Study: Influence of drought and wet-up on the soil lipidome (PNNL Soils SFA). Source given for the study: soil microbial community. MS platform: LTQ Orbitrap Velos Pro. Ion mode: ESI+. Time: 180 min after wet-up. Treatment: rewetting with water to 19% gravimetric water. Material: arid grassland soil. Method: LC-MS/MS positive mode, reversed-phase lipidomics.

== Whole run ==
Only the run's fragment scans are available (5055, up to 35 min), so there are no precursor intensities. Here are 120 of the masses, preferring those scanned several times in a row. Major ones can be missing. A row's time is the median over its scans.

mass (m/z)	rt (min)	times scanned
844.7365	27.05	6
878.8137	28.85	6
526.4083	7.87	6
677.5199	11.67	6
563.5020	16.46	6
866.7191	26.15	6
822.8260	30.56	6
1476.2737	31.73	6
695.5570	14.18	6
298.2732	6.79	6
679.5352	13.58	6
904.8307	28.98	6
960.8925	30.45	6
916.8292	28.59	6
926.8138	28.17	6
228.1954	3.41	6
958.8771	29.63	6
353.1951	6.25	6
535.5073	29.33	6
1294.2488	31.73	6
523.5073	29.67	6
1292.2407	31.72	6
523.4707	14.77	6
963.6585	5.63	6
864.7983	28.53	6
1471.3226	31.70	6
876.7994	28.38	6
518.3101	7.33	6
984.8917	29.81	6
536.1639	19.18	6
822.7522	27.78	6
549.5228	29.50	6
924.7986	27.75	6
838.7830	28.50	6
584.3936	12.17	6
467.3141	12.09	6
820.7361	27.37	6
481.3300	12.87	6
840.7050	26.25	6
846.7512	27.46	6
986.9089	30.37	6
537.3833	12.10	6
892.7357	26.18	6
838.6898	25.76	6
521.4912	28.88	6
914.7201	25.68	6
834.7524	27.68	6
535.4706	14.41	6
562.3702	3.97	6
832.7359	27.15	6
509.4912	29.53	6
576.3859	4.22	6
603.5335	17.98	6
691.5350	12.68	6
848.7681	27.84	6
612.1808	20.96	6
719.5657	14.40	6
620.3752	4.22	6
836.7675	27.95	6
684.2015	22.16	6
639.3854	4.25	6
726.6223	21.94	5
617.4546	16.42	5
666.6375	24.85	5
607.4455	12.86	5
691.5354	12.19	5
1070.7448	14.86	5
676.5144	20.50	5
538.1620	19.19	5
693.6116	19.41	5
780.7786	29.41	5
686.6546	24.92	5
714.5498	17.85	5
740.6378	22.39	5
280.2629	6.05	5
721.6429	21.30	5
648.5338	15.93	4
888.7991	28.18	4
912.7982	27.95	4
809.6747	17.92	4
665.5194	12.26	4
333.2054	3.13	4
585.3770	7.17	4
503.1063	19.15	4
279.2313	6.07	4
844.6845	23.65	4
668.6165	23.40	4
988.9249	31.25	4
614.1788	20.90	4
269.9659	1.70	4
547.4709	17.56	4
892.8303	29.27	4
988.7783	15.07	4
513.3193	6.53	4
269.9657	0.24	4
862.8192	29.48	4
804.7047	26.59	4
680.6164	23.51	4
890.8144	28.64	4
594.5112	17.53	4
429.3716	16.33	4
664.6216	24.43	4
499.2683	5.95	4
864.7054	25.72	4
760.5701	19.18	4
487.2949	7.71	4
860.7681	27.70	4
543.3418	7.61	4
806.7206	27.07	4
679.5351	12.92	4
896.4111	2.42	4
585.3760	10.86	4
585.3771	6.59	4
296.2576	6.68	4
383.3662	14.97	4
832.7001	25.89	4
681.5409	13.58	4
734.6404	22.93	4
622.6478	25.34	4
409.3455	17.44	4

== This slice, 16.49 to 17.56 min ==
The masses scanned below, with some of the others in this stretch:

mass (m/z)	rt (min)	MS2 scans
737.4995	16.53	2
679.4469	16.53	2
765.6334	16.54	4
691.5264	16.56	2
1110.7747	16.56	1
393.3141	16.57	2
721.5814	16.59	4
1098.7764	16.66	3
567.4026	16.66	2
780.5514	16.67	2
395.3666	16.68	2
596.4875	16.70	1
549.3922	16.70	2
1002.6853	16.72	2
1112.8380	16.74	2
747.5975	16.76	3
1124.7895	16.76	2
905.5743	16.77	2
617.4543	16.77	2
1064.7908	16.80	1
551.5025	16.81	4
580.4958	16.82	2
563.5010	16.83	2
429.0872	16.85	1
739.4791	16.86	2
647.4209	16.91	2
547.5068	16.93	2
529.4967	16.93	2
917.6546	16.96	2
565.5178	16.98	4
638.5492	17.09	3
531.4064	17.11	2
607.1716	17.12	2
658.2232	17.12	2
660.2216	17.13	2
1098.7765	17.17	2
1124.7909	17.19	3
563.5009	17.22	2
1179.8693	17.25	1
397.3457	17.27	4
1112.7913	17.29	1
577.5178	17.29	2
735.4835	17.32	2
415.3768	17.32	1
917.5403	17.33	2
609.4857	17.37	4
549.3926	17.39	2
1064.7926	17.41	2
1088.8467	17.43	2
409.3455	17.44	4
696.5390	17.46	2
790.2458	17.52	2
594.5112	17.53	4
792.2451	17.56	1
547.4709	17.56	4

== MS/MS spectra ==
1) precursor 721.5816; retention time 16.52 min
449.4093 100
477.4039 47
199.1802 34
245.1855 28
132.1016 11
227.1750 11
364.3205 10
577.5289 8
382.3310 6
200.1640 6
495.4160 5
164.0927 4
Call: Small ions: 132.1016 C6H14NO2+. Ranked ion formulas (unconfirmed): C41H77N4O6+ 0.18.

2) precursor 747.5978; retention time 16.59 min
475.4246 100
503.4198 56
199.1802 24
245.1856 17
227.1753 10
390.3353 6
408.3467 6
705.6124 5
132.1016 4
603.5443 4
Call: Ranked ion formulas (unconfirmed): C41H84N2O7P+ 0.61. Top candidate: [M+H]+ of C41H83N2O7P. If C41H84N2O7P+: fragments: 503.4198 C29H60O4P+, 475.4246 C28H60O3P+, 408.3467 C25H46NO3+, 390.3353 C25H44NO2+, 245.1856 C12H25N2O3+, 227.1753 C12H23N2O2+, 199.1802 C11H23N2O+, 132.1016 C6H14NO2+.

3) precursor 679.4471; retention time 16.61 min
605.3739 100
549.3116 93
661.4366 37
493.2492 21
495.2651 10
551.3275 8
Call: Neutral losses: H2O to 661.4366. Ranked ion formulas (unconfirmed): C32H63N4O11+ 0.14.

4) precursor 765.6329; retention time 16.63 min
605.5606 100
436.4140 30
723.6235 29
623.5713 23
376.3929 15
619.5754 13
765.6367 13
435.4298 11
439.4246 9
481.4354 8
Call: Neutral losses: C2H2O to 723.6235, C6H10O4 to 619.5754.

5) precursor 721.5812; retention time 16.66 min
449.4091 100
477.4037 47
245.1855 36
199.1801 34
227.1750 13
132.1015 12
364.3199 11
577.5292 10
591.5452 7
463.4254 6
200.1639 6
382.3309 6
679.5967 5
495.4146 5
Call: Small ions: 132.1015 C6H14NO2+. Ranked ion formulas (unconfirmed): C41H77N4O6+ 0.14.

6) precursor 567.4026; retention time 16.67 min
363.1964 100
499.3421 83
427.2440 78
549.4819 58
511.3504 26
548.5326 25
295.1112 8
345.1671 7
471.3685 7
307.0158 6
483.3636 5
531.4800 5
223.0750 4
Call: Ion formula C36H55O5+; adduct and structure open. This scan alone may not settle the call.

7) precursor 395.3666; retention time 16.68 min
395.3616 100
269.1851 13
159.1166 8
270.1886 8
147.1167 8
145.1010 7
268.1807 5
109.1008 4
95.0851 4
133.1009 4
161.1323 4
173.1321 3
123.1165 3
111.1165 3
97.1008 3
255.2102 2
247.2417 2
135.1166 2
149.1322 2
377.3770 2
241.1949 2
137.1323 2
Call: Small ions: 173.1321 C13H17+, 161.1323 C12H17+, 159.1166 C12H15+, 149.1322 C11H17+, 147.1167 C11H15+, 145.1010 C11H13+, 137.1323 C10H17+, 135.1166 C10H15+, 133.1009 C10H13+, 123.1165 C9H15+, 111.1165 C8H15+, 109.1008 C8H13+, 97.1008 C7H13+, 95.0851 C7H11+.

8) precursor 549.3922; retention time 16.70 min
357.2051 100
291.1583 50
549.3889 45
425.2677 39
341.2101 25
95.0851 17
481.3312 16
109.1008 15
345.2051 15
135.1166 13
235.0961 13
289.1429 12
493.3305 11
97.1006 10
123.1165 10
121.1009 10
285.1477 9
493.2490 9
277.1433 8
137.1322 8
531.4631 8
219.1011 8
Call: Tentative composition C36H53O4+. Estimated probability 0.79. Class: Prenol lipids.
Peak formulas, by exact mass: 95.0851: C7H11+; 97.1006: C7H13+; 109.1008: C8H13+; 121.1009: C9H13+; 123.1165: C9H15+; 135.1166: C10H15+; 137.1322: C10H17+; 219.1011: C13H15O3+; 235.0961: C13H15O4+; 277.1433: C16H21O4+; 285.1477: C18H21O3+; 289.1429: C17H21O4+; 291.1583: C17H23O4+; 341.2101: C22H29O3+; 345.2051: C21H29O4+; 357.2051: C22H29O4+ (C14H24 lost); 425.2677: C27H37O4+ (C9H16 lost); 481.3312: C31H45O4+ (C5H8 lost); 493.3305: C32H45O4+ (C4H8 lost); 549.3889: C36H53O4+ (precursor)

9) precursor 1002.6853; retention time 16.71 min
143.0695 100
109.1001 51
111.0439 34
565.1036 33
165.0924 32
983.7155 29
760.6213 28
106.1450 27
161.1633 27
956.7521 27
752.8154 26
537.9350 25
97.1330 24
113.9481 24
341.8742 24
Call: Small ions: 143.0695 C7H11O3+, 111.0439 C6H7O2+.

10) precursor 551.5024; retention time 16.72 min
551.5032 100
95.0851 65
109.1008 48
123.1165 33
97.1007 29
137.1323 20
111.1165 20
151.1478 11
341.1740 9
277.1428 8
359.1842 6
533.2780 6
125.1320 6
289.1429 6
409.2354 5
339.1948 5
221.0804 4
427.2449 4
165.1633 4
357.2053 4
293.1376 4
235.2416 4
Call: Ion formula C35H67O4+; adduct and structure open. Estimated probability 1.00. Class: Glycerolipids.
Peak formulas, by exact mass: 95.0851: C7H11+; 97.1007: C7H13+; 109.1008: C8H13+; 111.1165: C8H15+; 123.1165: C9H15+; 125.1320: C9H17+; 137.1323: C10H17+; 151.1478: C11H19+; 165.1633: C12H21+; 235.2416: C17H31+; 551.5032: C35H67O4+ (precursor)

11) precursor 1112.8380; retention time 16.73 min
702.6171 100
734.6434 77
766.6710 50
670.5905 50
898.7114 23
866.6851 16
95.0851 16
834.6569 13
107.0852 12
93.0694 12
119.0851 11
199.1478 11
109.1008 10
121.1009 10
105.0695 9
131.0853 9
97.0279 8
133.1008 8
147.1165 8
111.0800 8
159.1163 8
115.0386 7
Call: Small ions: 159.1163 C12H15+, 147.1165 C11H15+, 133.1008 C10H13+, 131.0853 C10H11+, 121.1009 C9H13+, 119.0851 C9H11+, 115.0386 C5H7O3+, 111.0800 C7H11O+, 109.1008 C8H13+, 107.0852 C8H11+, 105.0695 C8H9+, 97.0279 C5H5O2+, 95.0851 C7H11+, 93.0694 C7H9+.

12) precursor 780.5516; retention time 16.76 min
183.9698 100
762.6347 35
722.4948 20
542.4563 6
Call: Tentative composition C44H79NO8P+. This scan alone may not settle the call. Much of the strong signal is not assigned to this ion.

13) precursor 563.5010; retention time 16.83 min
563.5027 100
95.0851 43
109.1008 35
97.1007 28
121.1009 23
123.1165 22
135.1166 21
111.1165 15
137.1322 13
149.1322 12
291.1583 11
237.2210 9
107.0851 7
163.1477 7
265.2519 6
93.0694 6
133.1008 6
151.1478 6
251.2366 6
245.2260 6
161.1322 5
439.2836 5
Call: Ion formula C36H67O4+; adduct and structure open. Estimated probability 0.99. Class: Glycerolipids.
Peak formulas, by exact mass: 93.0694: C7H9+; 95.0851: C7H11+; 97.1007: C7H13+; 107.0851: C8H11+; 109.1008: C8H13+; 111.1165: C8H15+; 121.1009: C9H13+; 123.1165: C9H15+; 133.1008: C10H13+; 135.1166: C10H15+; 137.1322: C10H17+; 149.1322: C11H17+; 151.1478: C11H19+; 161.1322: C12H17+; 163.1477: C12H19+; 237.2210: C16H29O+; 245.2260: C18H29+; 251.2366: C17H31O+; 265.2519: C18H33O+; 563.5027: C36H67O4+ (precursor)

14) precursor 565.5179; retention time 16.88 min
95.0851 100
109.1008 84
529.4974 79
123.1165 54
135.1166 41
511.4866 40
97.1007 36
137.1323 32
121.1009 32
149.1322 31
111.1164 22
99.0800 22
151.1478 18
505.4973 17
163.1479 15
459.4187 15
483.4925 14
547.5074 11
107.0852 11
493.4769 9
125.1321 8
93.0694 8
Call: Ion formula C36H69O4+; adduct and structure open. Estimated probability 1.00.
Peak formulas, by exact mass: 93.0694: C7H9+; 95.0851: C7H11+; 97.1007: C7H13+; 99.0800: C6H11O+; 107.0852: C8H11+; 109.1008: C8H13+; 111.1164: C8H15+; 121.1009: C9H13+; 123.1165: C9H15+; 125.1321: C9H17+; 135.1166: C10H15+; 137.1323: C10H17+; 149.1322: C11H17+; 151.1478: C11H19+; 163.1479: C12H19+; 483.4925: C35H63+; 493.4769: C36H61+; 505.4973: C34H65O2+ (C2H4O2 lost); 511.4866: C36H63O+ (3 H2O lost); 529.4974: C36H65O2+ (2 H2O lost); 547.5074: C36H67O3+ (H2O lost)

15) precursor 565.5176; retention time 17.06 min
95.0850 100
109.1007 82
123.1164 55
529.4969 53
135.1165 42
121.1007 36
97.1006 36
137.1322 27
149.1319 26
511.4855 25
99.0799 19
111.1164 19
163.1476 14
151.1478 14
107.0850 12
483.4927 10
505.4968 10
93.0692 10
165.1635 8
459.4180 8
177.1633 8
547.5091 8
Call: Ion formula C36H69O4+; adduct and structure open. Estimated probability 1.00. Class: Fatty Acyls.
Peak formulas, by exact mass: 93.0692: C7H9+; 95.0850: C7H11+; 97.1006: C7H13+; 99.0799: C6H11O+; 107.0850: C8H11+; 109.1007: C8H13+; 111.1164: C8H15+; 121.1007: C9H13+; 123.1164: C9H15+; 135.1165: C10H15+; 137.1322: C10H17+; 149.1319: C11H17+; 151.1478: C11H19+; 163.1476: C12H19+; 165.1635: C12H21+; 177.1633: C13H21+; 483.4927: C35H63+; 505.4968: C34H65O2+ (C2H4O2 lost); 511.4855: C36H63O+ (3 H2O lost); 529.4969: C36H65O2+ (2 H2O lost); 547.5091: C36H67O3+ (H2O lost)

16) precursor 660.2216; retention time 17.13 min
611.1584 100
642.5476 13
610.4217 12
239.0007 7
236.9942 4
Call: Ranked ion formulas (unconfirmed): C23H44NNaO17P+ 0.12.

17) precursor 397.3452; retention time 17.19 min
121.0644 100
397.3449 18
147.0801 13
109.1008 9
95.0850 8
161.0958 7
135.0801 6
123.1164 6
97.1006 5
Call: Tentative composition C28H45O+. Estimated probability 0.81.
Peak formulas, by exact mass: 95.0850: C7H11+; 97.1006: C7H13+; 109.1008: C8H13+; 121.0644: C8H9O+; 123.1164: C9H15+; 135.0801: C9H11O+; 147.0801: C10H11O+; 161.0958: C11H13O+; 397.3449: C28H45O+ (precursor)

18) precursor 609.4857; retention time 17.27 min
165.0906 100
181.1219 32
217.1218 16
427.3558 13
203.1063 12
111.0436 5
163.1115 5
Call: Tentative composition C40H65O4+. Estimated probability 0.81.
Peak formulas, by exact mass: 111.0436: C6H7O2+; 163.1115: C11H15O+; 165.0906: C10H13O2+; 181.1219: C11H17O2+; 203.1063: C13H15O2+; 217.1218: C14H17O2+; 427.3558: C29H47O2+ (C11H18O2 lost)

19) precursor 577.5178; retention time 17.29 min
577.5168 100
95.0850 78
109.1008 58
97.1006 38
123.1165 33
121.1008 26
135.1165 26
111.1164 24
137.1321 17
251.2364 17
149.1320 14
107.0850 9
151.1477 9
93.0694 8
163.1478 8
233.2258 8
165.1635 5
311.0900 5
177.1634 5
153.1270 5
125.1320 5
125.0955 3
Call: Ion formula C37H69O4+; adduct and structure open. Estimated probability 1.00. Class: Glycerolipids.
Peak formulas, by exact mass: 93.0694: C7H9+; 95.0850: C7H11+; 97.1006: C7H13+; 107.0850: C8H11+; 109.1008: C8H13+; 111.1164: C8H15+; 121.1008: C9H13+; 123.1165: C9H15+; 125.0955: C8H13O+; 125.1320: C9H17+; 135.1165: C10H15+; 137.1321: C10H17+; 149.1320: C11H17+; 151.1477: C11H19+; 153.1270: C10H17O+; 163.1478: C12H19+; 165.1635: C12H21+; 177.1634: C13H21+; 233.2258: C17H29+; 251.2364: C17H31O+; 577.5168: C37H69O4+ (precursor)

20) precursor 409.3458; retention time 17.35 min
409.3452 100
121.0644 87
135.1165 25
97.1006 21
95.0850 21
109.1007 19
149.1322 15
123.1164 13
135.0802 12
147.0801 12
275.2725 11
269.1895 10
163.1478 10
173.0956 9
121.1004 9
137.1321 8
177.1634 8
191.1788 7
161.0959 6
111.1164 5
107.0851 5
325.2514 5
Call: Ion formula C29H45O+; adduct and structure open. Estimated probability 0.98. Class: Steroids and steroid derivatives.
Peak formulas, by exact mass: 95.0850: C7H11+; 97.1006: C7H13+; 107.0851: C8H11+; 109.1007: C8H13+; 111.1164: C8H15+; 121.0644: C8H9O+; 121.1004: C9H13+; 123.1164: C9H15+; 135.0802: C9H11O+; 135.1165: C10H15+; 137.1321: C10H17+; 147.0801: C10H11O+; 149.1322: C11H17+; 161.0959: C11H13O+; 163.1478: C12H19+; 173.0956: C12H13O+; 177.1634: C13H21+; 191.1788: C14H23+; 269.1895: C19H25O+ (C10H20 lost); 275.2725: C20H35+ (C9H10O lost); 325.2514: C23H33O+ (C6H12 lost); 409.3452: C29H45O+ (precursor)

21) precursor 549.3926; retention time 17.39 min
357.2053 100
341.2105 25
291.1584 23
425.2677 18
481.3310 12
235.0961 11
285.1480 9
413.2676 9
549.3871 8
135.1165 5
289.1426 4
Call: Tentative composition C36H53O4+. Estimated probability 0.79.
Peak formulas, by exact mass: 135.1165: C10H15+; 235.0961: C13H15O4+; 285.1480: C18H21O3+; 289.1426: C17H21O4+; 291.1584: C17H23O4+; 341.2105: C22H29O3+; 357.2053: C22H29O4+ (C14H24 lost); 413.2676: C26H37O4+ (C10H16 lost); 425.2677: C27H37O4+ (C9H16 lost); 481.3310: C31H45O4+ (C5H8 lost); 549.3871: C36H53O4+ (precursor)

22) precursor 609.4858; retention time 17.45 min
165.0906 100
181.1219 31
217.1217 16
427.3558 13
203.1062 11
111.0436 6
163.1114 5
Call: Tentative composition C40H65O4+. Estimated probability 0.81.
Peak formulas, by exact mass: 111.0436: C6H7O2+; 163.1114: C11H15O+; 165.0906: C10H13O2+; 181.1219: C11H17O2+; 203.1062: C13H15O2+; 217.1217: C14H17O2+; 427.3558: C29H47O2+ (C11H18O2 lost)

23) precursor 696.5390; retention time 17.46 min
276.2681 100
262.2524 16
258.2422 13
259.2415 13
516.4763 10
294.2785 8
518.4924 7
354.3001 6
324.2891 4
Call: Tentatively the lipid HexCer 34:3;O2 (C40H73NO8, [M+H]+). Estimated probability 0.59.
Peak formulas, by exact mass: 258.2422: C15H32NO2+; 259.2415: C19H31+; 262.2524: C18H32N+; 276.2681: C19H34N+; 294.2785: C19H36NO+; 324.2891: C20H38NO2+; 354.3001: C21H40NO3+; 516.4763: C34H62NO2+ (C6H12O6 lost); 518.4924: C34H64NO2+ (C6H10O6 lost)

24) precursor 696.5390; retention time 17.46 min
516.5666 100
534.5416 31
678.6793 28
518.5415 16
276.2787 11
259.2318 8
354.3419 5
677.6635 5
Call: Reads as inorganic or metal-containing ion. Estimated probability 0.80.

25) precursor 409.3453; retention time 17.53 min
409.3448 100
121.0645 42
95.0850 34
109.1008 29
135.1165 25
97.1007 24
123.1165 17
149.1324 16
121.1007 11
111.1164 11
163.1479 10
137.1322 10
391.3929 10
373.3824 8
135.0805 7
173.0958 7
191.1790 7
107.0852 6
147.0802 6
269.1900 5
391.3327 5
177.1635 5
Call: Ion formula C29H45O+; adduct and structure open. Estimated probability 0.98. Class: Steroids and steroid derivatives.
Peak formulas, by exact mass: 95.0850: C7H11+; 97.1007: C7H13+; 107.0852: C8H11+; 109.1008: C8H13+; 111.1164: C8H15+; 121.0645: C8H9O+; 121.1007: C9H13+; 123.1165: C9H15+; 135.0805: C9H11O+; 135.1165: C10H15+; 137.1322: C10H17+; 147.0802: C10H11O+; 149.1324: C11H17+; 163.1479: C12H19+; 173.0958: C12H13O+; 177.1635: C13H21+; 191.1790: C14H23+; 269.1900: C19H25O+ (C10H20 lost); 409.3448: C29H45O+ (precursor)

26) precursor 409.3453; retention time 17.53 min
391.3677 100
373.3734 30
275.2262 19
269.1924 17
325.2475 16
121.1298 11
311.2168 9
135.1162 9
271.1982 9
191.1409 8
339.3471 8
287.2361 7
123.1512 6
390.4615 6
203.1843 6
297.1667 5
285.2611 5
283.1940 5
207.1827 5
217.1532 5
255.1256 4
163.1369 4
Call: Ion formula C29H45O+; adduct and structure open. This scan alone may not settle the call. Much of the strong signal is not assigned to this ion.

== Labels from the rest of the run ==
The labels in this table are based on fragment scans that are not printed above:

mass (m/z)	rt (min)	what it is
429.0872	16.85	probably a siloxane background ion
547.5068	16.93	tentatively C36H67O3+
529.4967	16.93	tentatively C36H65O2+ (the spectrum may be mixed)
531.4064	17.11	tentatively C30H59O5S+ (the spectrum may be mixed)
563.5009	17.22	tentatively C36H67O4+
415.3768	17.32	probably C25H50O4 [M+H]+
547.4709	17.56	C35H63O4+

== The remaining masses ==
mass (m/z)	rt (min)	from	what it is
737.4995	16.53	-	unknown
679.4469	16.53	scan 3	unknown
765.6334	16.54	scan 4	unknown
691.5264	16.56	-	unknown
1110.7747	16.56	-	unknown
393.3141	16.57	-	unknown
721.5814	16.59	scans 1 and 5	unknown
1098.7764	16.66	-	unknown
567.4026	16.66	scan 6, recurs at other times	probably C36H55O5+ (perhaps background, or a peak's tail)
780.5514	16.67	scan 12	tentatively C44H79NO8P+ (the spectrum may be mixed)
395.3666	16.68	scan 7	unknown
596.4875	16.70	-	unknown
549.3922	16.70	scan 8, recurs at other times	tentatively C36H53O4+ (perhaps background, or a peak's tail)
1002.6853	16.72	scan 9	unknown
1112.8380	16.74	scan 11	unknown
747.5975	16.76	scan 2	unknown
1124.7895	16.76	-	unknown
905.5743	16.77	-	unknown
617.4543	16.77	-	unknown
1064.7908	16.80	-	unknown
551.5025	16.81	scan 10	C35H67O4+
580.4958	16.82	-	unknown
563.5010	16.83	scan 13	C36H67O4+
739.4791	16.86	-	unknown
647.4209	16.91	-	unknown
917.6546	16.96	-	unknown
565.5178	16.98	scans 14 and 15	C36H69O4+
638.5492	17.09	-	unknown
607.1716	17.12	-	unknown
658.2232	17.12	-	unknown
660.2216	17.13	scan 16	unknown
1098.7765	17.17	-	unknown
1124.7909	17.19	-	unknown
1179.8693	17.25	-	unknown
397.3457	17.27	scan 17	tentatively C28H45O+
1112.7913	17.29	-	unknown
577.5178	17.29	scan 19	C37H69O4+
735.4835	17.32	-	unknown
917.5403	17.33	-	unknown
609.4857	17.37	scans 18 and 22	tentatively C40H65O4+
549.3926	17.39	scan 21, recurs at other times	tentatively C36H53O4+ (perhaps background, or a peak's tail)
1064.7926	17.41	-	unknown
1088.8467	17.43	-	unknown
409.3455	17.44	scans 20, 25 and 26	C29H45O+
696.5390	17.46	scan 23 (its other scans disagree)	tentatively HexCer 34:3;O2, C40H73NO8 [M+H]+
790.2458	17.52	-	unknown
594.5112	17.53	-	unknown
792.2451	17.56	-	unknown